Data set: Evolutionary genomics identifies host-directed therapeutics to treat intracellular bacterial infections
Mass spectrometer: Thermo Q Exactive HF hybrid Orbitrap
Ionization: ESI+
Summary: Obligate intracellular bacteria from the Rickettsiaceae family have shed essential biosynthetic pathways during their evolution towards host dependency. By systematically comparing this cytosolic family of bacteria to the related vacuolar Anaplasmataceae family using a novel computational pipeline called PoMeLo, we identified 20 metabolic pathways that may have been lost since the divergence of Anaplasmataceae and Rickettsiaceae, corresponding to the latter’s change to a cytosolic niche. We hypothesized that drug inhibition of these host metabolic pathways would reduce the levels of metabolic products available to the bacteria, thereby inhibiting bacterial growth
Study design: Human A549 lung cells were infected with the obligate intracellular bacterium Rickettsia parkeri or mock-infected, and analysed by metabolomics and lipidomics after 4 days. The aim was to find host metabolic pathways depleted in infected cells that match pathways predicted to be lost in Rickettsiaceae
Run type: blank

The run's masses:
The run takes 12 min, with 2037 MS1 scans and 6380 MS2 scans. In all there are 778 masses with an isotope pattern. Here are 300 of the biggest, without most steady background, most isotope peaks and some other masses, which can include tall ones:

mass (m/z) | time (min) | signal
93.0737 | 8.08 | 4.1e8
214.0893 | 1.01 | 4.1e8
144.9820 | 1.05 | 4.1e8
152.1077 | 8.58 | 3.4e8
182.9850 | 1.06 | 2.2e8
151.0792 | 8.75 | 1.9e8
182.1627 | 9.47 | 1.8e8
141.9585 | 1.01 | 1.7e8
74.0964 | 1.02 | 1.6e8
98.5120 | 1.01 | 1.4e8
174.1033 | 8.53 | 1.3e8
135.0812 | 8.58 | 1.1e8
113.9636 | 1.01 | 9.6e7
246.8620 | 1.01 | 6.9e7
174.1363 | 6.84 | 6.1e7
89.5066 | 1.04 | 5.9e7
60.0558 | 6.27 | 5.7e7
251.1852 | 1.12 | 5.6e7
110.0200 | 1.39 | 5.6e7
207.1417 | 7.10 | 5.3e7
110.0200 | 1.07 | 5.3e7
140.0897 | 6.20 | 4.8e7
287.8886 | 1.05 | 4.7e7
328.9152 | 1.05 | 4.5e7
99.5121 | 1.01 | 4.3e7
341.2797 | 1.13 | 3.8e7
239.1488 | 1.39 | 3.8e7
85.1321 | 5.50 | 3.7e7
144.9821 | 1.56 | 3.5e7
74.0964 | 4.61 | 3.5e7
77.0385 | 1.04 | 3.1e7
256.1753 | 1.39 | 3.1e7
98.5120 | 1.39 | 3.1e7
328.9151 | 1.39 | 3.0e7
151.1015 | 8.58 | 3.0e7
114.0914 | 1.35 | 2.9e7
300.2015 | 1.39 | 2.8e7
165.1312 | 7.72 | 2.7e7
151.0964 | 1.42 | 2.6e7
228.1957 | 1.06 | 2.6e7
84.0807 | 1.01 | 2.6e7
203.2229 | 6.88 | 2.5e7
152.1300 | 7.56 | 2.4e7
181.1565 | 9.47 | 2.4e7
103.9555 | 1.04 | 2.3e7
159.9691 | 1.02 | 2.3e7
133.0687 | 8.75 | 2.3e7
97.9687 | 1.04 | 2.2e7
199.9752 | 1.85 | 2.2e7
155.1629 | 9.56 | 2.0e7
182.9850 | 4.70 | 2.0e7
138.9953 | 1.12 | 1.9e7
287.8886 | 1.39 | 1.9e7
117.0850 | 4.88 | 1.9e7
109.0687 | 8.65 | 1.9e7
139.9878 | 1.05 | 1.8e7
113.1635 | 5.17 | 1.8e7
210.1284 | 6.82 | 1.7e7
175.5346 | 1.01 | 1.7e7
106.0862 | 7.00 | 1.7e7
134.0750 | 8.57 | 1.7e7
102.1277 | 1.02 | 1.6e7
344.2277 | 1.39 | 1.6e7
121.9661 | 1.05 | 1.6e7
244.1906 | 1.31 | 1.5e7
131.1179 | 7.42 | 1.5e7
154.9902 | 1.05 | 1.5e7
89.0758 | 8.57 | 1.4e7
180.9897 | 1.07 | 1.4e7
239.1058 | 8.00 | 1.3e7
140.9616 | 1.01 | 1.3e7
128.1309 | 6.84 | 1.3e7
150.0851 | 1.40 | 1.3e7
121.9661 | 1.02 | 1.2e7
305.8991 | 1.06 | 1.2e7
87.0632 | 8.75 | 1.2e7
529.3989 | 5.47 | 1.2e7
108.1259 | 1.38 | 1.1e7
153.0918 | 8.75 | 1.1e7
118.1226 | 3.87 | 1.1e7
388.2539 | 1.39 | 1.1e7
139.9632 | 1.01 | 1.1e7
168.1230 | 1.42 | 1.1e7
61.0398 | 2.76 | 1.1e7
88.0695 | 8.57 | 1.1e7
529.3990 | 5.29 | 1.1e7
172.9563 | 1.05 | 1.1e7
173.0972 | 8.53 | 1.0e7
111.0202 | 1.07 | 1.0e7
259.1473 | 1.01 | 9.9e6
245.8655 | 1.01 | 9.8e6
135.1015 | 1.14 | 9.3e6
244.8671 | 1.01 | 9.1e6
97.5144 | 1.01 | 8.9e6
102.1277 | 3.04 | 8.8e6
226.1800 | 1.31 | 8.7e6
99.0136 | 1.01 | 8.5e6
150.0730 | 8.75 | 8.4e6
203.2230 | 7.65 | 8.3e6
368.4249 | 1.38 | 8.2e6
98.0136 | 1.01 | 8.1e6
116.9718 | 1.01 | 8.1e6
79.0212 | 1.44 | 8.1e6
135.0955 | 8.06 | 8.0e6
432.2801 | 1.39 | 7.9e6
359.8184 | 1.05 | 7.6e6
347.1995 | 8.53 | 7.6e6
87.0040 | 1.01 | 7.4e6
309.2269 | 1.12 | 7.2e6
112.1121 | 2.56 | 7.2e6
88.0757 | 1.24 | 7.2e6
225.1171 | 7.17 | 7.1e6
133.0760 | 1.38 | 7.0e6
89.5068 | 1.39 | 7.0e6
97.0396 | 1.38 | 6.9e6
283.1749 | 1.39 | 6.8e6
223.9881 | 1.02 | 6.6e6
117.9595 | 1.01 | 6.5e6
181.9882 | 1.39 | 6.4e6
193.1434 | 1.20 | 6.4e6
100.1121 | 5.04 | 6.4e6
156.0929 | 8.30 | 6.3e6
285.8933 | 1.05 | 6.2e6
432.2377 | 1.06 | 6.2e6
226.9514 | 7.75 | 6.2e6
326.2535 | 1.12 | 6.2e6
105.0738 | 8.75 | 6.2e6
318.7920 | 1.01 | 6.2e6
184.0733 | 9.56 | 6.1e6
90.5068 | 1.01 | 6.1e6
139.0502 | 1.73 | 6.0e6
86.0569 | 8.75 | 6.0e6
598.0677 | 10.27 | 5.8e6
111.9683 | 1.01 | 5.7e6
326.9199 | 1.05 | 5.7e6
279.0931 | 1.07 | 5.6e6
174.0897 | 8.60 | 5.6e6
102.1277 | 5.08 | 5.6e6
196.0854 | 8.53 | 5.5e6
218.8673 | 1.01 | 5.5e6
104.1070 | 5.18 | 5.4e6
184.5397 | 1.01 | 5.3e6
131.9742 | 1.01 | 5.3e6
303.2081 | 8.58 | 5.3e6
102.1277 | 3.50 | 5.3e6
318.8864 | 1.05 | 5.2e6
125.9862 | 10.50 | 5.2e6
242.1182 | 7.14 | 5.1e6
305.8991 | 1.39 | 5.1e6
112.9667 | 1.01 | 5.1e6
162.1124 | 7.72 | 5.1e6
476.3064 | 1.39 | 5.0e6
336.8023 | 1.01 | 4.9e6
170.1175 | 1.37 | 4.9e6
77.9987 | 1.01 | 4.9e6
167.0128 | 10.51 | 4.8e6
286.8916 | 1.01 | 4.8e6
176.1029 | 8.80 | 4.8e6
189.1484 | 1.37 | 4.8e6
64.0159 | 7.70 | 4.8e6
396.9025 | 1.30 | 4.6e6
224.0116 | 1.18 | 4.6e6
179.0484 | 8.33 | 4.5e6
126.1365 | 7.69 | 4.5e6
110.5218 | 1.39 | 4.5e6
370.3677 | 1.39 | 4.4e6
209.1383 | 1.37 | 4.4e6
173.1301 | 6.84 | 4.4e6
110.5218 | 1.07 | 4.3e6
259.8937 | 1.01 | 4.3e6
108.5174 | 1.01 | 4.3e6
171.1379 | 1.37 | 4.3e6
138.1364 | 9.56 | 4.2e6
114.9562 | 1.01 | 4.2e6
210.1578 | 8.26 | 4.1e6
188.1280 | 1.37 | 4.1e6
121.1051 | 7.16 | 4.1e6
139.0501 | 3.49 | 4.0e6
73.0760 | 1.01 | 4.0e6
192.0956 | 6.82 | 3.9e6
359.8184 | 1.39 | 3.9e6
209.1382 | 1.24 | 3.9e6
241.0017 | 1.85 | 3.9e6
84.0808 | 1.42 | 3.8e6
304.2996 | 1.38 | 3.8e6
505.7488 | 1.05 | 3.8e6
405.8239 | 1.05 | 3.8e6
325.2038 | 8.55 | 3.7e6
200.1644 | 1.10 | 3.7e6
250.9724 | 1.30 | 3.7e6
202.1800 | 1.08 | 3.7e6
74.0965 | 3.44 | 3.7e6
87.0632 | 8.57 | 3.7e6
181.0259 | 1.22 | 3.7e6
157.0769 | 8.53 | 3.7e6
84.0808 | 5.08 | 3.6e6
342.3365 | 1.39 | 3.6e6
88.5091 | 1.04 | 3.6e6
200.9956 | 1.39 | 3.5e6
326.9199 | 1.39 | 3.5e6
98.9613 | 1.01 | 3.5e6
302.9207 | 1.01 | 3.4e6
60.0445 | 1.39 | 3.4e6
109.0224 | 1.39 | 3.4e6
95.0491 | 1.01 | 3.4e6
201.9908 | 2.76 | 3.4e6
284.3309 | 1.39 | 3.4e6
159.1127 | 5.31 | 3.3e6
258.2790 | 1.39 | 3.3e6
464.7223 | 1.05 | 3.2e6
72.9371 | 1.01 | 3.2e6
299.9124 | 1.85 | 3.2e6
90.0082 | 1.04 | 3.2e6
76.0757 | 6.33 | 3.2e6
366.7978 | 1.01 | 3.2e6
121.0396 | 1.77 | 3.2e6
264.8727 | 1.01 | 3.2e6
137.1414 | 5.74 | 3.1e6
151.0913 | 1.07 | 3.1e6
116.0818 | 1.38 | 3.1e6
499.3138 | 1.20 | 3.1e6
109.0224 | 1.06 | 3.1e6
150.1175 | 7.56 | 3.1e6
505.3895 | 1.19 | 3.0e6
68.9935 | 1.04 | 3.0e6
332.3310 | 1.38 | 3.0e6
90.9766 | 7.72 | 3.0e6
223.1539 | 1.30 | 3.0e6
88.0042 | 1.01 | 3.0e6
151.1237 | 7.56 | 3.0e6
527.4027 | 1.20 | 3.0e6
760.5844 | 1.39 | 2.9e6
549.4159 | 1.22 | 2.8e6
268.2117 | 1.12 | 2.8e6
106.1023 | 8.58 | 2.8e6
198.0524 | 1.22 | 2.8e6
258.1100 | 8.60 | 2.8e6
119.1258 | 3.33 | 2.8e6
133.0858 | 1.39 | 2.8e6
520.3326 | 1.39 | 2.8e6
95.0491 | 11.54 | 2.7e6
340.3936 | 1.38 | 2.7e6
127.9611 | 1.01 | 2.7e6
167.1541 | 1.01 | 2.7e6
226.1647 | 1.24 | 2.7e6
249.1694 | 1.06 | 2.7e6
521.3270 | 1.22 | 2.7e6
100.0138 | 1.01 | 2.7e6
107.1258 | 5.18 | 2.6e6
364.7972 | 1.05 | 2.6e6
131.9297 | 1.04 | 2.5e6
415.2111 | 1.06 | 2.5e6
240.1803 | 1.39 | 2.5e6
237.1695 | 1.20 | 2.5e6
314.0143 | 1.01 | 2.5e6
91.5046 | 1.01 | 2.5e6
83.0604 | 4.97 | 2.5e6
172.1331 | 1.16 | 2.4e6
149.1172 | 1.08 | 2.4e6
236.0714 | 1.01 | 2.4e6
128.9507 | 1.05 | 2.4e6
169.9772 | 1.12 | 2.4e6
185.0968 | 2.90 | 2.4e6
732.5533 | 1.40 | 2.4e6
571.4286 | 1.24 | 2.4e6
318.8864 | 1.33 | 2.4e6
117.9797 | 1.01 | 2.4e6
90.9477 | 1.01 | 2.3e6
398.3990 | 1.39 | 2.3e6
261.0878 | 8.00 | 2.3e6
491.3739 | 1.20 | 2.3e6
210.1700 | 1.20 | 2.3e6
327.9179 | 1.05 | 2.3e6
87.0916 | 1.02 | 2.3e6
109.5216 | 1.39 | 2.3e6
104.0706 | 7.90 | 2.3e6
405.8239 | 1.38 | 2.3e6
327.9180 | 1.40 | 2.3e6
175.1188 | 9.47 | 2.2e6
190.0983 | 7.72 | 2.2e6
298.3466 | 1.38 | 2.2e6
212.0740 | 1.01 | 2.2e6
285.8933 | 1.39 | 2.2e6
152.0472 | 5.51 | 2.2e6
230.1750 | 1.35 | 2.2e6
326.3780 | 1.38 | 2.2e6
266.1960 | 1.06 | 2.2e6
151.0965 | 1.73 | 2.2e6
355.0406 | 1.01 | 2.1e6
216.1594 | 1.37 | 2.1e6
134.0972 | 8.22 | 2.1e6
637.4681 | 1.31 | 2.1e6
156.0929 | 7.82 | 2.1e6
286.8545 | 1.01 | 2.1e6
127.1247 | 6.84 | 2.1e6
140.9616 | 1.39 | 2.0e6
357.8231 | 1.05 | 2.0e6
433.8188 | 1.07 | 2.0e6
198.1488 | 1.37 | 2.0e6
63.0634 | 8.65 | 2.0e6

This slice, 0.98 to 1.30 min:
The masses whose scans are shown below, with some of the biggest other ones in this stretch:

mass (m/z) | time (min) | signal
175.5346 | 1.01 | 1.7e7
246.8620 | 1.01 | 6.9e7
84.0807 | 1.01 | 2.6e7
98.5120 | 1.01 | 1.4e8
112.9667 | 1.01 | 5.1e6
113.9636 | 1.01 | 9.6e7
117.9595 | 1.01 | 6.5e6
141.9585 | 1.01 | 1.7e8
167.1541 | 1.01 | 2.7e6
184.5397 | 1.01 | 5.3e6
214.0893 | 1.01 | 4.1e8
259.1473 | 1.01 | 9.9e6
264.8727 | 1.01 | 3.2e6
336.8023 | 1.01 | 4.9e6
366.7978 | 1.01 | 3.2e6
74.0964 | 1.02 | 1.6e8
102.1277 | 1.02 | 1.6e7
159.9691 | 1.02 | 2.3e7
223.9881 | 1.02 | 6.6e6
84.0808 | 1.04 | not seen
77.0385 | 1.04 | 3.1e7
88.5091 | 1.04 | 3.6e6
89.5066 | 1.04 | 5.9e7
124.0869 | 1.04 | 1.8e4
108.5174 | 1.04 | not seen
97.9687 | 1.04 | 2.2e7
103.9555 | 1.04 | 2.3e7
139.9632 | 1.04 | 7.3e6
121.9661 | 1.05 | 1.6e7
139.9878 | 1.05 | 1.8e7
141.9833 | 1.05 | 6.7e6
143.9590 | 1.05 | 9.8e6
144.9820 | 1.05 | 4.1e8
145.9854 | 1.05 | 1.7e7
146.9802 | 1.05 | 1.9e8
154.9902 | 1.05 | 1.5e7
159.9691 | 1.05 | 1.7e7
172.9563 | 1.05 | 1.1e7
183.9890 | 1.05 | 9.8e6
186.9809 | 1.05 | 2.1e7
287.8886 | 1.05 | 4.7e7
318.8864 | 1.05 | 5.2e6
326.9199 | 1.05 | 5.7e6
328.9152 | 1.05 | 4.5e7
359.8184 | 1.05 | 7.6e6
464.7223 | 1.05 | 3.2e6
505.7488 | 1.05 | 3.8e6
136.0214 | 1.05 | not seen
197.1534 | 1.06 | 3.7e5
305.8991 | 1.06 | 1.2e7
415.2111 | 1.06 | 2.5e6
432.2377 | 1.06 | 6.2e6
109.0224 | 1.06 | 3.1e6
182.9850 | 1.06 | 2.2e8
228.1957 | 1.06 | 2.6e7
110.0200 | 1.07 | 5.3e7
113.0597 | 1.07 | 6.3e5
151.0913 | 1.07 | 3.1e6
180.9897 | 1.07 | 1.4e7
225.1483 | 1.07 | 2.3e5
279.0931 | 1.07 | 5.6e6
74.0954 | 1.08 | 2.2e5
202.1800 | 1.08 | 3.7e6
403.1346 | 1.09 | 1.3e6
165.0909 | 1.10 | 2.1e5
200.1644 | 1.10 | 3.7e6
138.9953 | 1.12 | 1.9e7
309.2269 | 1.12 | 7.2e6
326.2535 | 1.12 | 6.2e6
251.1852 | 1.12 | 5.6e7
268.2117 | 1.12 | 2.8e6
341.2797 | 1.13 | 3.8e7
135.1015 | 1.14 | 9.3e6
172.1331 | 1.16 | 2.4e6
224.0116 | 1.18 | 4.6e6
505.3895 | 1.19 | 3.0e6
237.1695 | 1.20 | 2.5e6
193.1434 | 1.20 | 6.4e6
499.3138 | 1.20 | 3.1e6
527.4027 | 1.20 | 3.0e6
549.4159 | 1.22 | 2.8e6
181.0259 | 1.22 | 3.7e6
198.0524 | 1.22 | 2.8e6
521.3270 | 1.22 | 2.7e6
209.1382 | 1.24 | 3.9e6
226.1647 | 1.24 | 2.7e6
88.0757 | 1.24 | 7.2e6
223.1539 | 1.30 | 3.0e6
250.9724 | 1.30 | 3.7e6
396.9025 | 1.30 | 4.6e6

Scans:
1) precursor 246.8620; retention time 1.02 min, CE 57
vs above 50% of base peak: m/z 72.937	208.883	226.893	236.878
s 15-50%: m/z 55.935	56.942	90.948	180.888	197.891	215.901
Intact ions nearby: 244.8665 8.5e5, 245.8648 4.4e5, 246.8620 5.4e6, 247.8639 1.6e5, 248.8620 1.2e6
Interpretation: Reads as inorganic or metal-containing ion. (p = 0.80)

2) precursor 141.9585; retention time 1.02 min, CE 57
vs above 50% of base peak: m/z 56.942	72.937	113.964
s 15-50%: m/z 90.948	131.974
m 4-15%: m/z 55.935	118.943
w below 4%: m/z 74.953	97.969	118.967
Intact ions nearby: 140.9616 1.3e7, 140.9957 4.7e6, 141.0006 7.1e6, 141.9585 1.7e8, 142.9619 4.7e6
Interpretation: Reads as inorganic or metal-containing ion. (p = 0.80)

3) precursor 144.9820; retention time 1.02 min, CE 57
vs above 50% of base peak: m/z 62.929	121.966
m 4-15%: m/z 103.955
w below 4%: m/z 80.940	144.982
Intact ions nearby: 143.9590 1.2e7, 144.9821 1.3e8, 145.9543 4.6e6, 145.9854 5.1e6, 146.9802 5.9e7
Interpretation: Reads as inorganic or metal-containing ion. (p = 0.80)

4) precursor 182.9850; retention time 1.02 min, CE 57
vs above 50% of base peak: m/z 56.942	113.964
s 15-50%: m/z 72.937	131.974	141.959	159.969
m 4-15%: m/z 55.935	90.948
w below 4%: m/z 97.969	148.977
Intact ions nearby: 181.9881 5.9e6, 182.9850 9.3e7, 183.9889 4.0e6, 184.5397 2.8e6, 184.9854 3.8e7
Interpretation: Reads as inorganic or metal-containing ion. (p = 0.80)

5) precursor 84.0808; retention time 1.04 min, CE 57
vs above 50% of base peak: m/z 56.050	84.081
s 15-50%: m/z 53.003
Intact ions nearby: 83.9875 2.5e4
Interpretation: Best ion formula, uncertain: C5H10N+. (p = 0.72).
Fragment ions: m/z 56.050 C3H6N+ (C2H4 lost) | m/z 84.081 precursor

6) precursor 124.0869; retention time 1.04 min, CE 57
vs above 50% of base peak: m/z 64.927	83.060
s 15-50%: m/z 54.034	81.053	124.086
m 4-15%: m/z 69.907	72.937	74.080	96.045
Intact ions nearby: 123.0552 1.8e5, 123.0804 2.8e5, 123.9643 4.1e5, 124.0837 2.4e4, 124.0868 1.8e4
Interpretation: Best ion formula, uncertain: C6H10N3+. The spectrum may be mixed.

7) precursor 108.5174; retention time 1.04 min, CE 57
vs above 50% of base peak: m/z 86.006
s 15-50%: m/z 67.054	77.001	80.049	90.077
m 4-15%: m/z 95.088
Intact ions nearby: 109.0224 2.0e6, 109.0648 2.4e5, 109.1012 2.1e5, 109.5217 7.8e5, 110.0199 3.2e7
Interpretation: No confident formula. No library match.

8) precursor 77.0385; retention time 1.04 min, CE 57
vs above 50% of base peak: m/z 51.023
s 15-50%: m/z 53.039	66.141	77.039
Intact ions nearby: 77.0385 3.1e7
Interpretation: Ion formula C6H5+; adduct and structure open. May be an in-source fragment. (p = 0.91).
Fragment ions: m/z 51.023 C4H3+ (C2H2 lost) | m/z 77.039 precursor

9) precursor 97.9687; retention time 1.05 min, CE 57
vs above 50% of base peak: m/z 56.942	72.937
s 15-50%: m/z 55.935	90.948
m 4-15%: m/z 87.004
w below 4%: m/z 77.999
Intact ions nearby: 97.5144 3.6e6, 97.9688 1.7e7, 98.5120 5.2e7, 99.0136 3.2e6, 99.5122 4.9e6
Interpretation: Reads as inorganic or metal-containing ion. (p = 0.80)

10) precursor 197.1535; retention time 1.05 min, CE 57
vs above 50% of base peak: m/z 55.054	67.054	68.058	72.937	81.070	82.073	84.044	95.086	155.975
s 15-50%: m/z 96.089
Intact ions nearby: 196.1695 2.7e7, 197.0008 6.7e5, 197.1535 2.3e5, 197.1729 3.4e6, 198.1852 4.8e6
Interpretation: By mass alone: 95.086 C7H11+, 81.070 C6H9+, 67.054 C5H7+, 55.054 C4H7+. No confident formula. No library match. The spectrum may be mixed.

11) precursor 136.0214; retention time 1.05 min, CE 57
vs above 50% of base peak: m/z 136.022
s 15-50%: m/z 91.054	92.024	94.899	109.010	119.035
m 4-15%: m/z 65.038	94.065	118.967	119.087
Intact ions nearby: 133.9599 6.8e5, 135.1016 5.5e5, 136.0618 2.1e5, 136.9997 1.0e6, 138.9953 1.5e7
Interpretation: Best ion formula, uncertain: C7H6NS+.

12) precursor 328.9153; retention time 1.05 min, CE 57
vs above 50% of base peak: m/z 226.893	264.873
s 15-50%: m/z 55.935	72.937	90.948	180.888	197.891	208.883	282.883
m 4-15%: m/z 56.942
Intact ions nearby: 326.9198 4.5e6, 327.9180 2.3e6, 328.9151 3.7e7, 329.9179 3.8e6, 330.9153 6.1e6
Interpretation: Reads as inorganic or metal-containing ion. (p = 0.80)

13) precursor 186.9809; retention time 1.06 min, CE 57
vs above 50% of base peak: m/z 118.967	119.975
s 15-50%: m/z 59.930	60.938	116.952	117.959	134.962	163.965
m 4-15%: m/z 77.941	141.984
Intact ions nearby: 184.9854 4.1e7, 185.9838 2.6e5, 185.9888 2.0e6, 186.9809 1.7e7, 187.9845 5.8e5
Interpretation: Reads as inorganic or metal-containing ion. (p = 0.80)

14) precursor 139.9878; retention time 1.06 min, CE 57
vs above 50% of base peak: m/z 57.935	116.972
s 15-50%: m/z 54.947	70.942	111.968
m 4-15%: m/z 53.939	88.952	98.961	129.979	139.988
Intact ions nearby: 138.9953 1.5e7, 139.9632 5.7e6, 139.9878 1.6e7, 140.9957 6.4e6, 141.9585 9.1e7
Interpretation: Reads as inorganic or metal-containing ion. (p = 0.80)

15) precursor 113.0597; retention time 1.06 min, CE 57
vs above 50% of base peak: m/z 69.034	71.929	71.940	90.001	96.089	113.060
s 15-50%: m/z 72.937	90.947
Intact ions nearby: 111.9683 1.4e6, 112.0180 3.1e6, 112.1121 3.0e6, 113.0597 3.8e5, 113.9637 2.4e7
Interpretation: Ion formula C6H9O2+; adduct and structure open. Much of the strong signal is not assigned to this ion. The spectrum may be mixed.

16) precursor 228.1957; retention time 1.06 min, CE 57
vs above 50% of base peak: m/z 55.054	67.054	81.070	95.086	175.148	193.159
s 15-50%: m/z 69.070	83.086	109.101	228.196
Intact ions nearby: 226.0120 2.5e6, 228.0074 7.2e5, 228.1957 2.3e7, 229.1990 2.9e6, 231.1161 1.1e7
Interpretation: Ion formula C13H26NO2+; adduct and structure open. (p = 1.00).
Fragment ions: m/z 55.054 C4H7+ | m/z 67.054 C5H7+ | m/z 69.070 C5H9+ | m/z 81.070 C6H9+ | m/z 83.086 C6H11+ | m/z 95.086 C7H11+ | m/z 109.101 C8H13+ | m/z 175.148 C13H19+ (2 H2O + NH3 lost) | m/z 193.159 C13H21O+ (H2O + NH3 lost) | m/z 228.196 precursor

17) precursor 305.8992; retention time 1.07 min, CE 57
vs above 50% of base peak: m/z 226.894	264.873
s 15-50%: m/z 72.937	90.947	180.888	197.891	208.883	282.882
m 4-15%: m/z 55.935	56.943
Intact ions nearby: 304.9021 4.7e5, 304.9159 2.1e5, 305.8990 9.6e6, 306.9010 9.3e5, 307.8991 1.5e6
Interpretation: Reads as inorganic or metal-containing ion. (p = 0.80)

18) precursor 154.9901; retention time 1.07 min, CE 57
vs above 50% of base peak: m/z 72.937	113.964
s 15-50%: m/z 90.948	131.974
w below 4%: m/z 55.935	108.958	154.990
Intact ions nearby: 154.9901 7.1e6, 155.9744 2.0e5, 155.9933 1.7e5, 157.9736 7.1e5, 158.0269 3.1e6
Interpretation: Reads as inorganic or metal-containing ion. (p = 0.80)

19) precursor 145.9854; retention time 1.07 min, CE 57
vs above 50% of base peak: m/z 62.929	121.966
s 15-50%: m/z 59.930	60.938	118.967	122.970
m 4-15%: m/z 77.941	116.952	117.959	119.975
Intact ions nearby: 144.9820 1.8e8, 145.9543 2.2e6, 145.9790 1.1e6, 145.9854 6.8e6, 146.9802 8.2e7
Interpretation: Reads as inorganic or metal-containing ion. (p = 0.80)

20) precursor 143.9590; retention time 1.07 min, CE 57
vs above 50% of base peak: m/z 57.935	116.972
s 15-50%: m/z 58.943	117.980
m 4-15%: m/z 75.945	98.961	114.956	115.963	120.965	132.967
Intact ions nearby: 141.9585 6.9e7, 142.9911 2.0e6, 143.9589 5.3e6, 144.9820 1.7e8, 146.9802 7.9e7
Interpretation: Reads as inorganic or metal-containing ion. (p = 0.80)

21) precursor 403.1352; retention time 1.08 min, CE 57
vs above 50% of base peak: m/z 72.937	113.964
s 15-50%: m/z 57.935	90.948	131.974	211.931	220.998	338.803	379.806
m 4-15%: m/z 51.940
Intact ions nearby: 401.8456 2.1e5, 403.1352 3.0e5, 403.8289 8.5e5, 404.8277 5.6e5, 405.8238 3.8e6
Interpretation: Likely iron adduct ion: FeC16H31N2O4S+. (p = 0.71)

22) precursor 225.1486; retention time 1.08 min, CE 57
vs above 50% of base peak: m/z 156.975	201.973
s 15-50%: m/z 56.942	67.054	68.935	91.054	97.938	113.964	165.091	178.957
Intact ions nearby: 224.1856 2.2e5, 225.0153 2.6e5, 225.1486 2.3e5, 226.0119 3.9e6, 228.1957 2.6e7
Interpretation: Best ion formula, uncertain: C13H21O3+. This scan alone may not settle the call. Much of the strong signal is not assigned to this ion. The spectrum may be mixed.

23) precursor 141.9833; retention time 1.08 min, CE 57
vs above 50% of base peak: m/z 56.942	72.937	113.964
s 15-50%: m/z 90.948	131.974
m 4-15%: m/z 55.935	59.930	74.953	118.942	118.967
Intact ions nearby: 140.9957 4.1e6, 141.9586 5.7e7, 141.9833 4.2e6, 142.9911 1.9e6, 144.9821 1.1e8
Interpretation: Reads as inorganic or metal-containing ion. (p = 0.80) The spectrum may be mixed.

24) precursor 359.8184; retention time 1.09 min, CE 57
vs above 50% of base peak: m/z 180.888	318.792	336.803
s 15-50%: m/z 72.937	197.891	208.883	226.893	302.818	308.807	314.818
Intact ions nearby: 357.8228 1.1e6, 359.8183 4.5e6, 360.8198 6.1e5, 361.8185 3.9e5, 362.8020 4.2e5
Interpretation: Reads as inorganic or metal-containing ion. (p = 0.80)

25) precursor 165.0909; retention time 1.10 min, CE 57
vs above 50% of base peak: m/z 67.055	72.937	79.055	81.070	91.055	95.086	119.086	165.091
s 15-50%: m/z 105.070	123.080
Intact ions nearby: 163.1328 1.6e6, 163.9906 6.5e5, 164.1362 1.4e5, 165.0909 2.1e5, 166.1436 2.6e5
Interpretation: Ion formula C10H13O2+; adduct and structure open. (p = 0.99).
Fragment ions: m/z 67.055 C5H7+ (C5H6O2 lost) | m/z 79.055 C6H7+ (C4H6O2 lost) | m/z 81.070 C6H9+ (C4H4O2 lost) | m/z 91.055 C7H7+ (C3H6O2 lost) | m/z 95.086 C7H11+ (C3H2O2 lost) | m/z 105.070 C8H9+ (C2H4O2 lost) | m/z 119.086 C9H11+ (CH2O2 lost) | m/z 123.080 C8H11O+ (C2H2O lost) | m/z 165.091 precursor

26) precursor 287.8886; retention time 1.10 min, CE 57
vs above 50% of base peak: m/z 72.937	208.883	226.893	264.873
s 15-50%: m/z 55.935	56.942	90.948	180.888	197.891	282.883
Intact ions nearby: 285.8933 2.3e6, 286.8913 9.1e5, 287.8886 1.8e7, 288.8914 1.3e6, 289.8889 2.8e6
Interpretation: Reads as inorganic or metal-containing ion. (p = 0.80)

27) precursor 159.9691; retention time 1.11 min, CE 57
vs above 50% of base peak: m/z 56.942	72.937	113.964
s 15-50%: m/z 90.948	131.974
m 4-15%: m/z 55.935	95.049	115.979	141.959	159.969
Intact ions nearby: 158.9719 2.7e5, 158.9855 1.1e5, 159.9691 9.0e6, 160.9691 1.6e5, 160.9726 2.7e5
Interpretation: Reads as inorganic or metal-containing ion. (p = 0.80)

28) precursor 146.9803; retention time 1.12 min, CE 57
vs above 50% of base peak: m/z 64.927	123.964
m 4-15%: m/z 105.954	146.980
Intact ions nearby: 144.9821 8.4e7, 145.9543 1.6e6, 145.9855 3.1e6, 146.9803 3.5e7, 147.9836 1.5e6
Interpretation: Reads as inorganic or metal-containing ion. (p = 0.80)

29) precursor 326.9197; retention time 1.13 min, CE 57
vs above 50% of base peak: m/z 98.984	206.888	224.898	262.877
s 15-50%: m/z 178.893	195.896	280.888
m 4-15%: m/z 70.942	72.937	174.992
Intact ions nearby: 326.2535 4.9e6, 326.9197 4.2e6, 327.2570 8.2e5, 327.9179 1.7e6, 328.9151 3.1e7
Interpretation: Reads as inorganic or metal-containing ion. (p = 0.80)

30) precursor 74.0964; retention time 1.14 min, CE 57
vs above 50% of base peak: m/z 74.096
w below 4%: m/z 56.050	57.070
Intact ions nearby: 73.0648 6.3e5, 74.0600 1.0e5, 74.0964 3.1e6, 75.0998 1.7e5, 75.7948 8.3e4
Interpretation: Ion formula C4H12N+; adduct and structure open. (p = 1.00). Class: Organonitrogen compounds. May be an in-source fragment.
Fragment ions: m/z 57.070 C4H9+ (NH3 lost) | m/z 74.096 precursor

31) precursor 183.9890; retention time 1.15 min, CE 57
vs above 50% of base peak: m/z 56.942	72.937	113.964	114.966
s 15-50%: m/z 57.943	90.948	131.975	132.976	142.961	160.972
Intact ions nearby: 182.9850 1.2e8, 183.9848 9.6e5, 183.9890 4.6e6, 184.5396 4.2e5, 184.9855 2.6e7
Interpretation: Reads as inorganic or metal-containing ion. (p = 0.80)

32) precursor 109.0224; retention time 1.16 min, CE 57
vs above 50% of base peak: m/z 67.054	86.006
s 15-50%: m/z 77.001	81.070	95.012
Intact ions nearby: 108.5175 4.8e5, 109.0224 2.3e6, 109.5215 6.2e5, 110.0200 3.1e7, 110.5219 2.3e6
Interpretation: No confident formula. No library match.

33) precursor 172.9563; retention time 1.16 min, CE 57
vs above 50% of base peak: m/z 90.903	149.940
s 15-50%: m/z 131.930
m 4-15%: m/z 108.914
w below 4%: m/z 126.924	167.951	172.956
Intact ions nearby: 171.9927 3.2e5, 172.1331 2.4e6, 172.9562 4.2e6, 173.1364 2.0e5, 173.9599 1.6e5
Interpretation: Reads as inorganic or metal-containing ion. (p = 0.80)

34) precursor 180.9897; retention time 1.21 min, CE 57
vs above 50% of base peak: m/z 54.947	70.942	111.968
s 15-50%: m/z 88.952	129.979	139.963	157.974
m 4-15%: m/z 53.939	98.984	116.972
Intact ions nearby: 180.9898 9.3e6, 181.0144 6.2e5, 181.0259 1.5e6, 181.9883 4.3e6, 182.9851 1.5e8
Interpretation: Reads as inorganic or metal-containing ion. (p = 0.80)

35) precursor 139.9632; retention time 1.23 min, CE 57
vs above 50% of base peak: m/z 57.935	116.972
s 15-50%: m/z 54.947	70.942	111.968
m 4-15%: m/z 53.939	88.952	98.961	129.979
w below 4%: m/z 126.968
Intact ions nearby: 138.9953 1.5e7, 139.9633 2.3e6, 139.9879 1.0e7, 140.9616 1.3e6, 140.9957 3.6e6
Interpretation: Reads as inorganic or metal-containing ion. (p = 0.80) The spectrum may be mixed.

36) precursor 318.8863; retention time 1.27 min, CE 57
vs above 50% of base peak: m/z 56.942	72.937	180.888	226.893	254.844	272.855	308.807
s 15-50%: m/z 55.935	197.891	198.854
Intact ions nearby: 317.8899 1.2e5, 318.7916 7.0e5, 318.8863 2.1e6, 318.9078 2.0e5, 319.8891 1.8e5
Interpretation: Reads as inorganic or metal-containing ion. (p = 0.80)

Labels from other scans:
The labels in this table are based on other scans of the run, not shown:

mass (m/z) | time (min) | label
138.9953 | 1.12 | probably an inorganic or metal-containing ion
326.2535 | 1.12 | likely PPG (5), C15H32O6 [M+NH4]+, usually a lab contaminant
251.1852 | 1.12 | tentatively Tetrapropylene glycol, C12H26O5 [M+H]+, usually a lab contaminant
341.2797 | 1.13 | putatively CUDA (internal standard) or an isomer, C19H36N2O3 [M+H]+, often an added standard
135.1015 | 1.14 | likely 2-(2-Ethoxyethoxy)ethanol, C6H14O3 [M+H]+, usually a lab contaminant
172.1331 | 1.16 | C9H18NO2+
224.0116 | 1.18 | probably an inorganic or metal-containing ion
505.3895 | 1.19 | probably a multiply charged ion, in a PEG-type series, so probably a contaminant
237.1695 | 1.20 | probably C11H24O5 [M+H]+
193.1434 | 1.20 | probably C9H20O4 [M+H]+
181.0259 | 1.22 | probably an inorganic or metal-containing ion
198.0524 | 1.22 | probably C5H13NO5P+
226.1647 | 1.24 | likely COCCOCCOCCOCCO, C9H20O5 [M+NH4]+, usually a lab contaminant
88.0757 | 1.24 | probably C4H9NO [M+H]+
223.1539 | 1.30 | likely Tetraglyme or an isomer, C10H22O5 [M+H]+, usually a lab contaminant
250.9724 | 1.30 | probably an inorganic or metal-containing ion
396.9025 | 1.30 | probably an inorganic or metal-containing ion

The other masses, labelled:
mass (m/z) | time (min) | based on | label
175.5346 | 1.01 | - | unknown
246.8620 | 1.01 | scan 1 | probably an inorganic or metal-containing ion
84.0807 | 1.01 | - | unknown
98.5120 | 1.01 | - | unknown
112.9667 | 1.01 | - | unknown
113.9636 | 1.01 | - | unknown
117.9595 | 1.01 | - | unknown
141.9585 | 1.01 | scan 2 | probably an inorganic or metal-containing ion
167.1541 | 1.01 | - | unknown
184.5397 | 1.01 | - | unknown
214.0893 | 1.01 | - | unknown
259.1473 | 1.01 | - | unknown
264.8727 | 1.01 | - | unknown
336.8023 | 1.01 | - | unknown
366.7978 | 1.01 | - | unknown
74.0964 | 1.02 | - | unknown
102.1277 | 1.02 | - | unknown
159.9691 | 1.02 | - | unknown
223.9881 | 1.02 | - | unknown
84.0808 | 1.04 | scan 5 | tentatively C5H10N+ (not in the survey scan, so doubtful)
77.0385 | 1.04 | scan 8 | C6H5+
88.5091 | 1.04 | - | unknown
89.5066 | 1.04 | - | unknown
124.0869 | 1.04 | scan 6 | tentatively C6H10N3+ (the spectrum may be mixed)
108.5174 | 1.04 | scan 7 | unknown
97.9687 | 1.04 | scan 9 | probably an inorganic or metal-containing ion
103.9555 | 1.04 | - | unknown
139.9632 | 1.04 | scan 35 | probably an inorganic or metal-containing ion
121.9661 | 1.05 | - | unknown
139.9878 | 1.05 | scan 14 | probably an inorganic or metal-containing ion
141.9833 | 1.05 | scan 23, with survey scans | probably an isotope peak of 139.9878
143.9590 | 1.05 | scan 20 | probably an inorganic or metal-containing ion
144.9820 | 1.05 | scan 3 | probably an inorganic or metal-containing ion
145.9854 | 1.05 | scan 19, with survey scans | probably an isotope peak of 144.9820
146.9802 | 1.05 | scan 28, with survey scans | probably an isotope peak of 144.9820
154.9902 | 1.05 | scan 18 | probably an inorganic or metal-containing ion
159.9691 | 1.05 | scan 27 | probably an inorganic or metal-containing ion
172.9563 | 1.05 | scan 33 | probably an inorganic or metal-containing ion
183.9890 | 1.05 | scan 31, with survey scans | probably an isotope peak of 182.9850
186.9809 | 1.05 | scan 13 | probably an inorganic or metal-containing ion
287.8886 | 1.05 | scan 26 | probably an inorganic or metal-containing ion
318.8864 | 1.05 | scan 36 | probably an inorganic or metal-containing ion
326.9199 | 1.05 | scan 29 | probably an inorganic or metal-containing ion
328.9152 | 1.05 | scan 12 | probably an inorganic or metal-containing ion
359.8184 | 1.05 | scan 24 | probably an inorganic or metal-containing ion
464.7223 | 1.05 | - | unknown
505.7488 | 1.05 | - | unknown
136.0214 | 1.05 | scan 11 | tentatively C7H6NS+ (not in the survey scan, so doubtful)
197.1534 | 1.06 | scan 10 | unknown
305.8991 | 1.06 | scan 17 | probably an inorganic or metal-containing ion
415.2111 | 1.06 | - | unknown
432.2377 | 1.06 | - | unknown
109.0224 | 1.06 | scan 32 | unknown
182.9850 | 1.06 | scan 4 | probably an inorganic or metal-containing ion
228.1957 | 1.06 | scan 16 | C13H26NO2+
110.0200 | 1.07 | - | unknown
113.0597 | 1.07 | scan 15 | probably C6H9O2+ (the spectrum may be mixed)
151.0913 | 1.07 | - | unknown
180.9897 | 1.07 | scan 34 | probably an inorganic or metal-containing ion
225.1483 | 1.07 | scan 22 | tentatively C13H21O3+ (the spectrum may be mixed)
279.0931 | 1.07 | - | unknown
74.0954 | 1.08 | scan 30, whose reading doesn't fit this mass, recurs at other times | unknown (perhaps background, or a peak's tail)
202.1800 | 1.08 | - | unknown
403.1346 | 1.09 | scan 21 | probably an iron adduct ion
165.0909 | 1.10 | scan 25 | C10H13O2+
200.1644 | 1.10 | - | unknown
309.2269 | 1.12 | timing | probably [M+H]+ of the molecule that gives 326.2535 (likely PPG (5)), usually a lab contaminant
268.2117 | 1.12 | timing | probably [M+NH4]+ of the molecule that gives 251.1852 (tentatively Tetrapropylene glycol), usually a lab contaminant
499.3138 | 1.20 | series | probably a PEG-type polymer or detergent, in a series 44.026 Da apart in neutral mass
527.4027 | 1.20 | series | probably a PEG-type polymer or detergent, in a series 44.026 Da apart in neutral mass
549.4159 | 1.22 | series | probably a PEG-type polymer or detergent, in a series 44.026 Da apart in neutral mass
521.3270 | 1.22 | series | probably a PEG-type polymer or detergent, in a series 44.026 Da apart in neutral mass
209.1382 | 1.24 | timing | probably [M+H]+ of the molecule that gives 226.1647 (likely COCCOCCOCCOCCO), usually a lab contaminant

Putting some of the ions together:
- At 1.12 min, 2 masses probably come from one molecule, likely PPG (5) (C15H32O6), usually a lab contaminant: 326.2535 [M+NH4]+ and 309.2269 [M+H]+.
- At 1.12 min, 2 masses probably come from one molecule, tentatively Tetrapropylene glycol (C12H26O5), usually a lab contaminant: 251.1852 [M+H]+ and 268.2117 [M+NH4]+.
- At 1.24 min, 2 masses probably come from one molecule, likely COCCOCCOCCOCCO (C9H20O5), usually a lab contaminant: 226.1647 [M+NH4]+ and 209.1382 [M+H]+.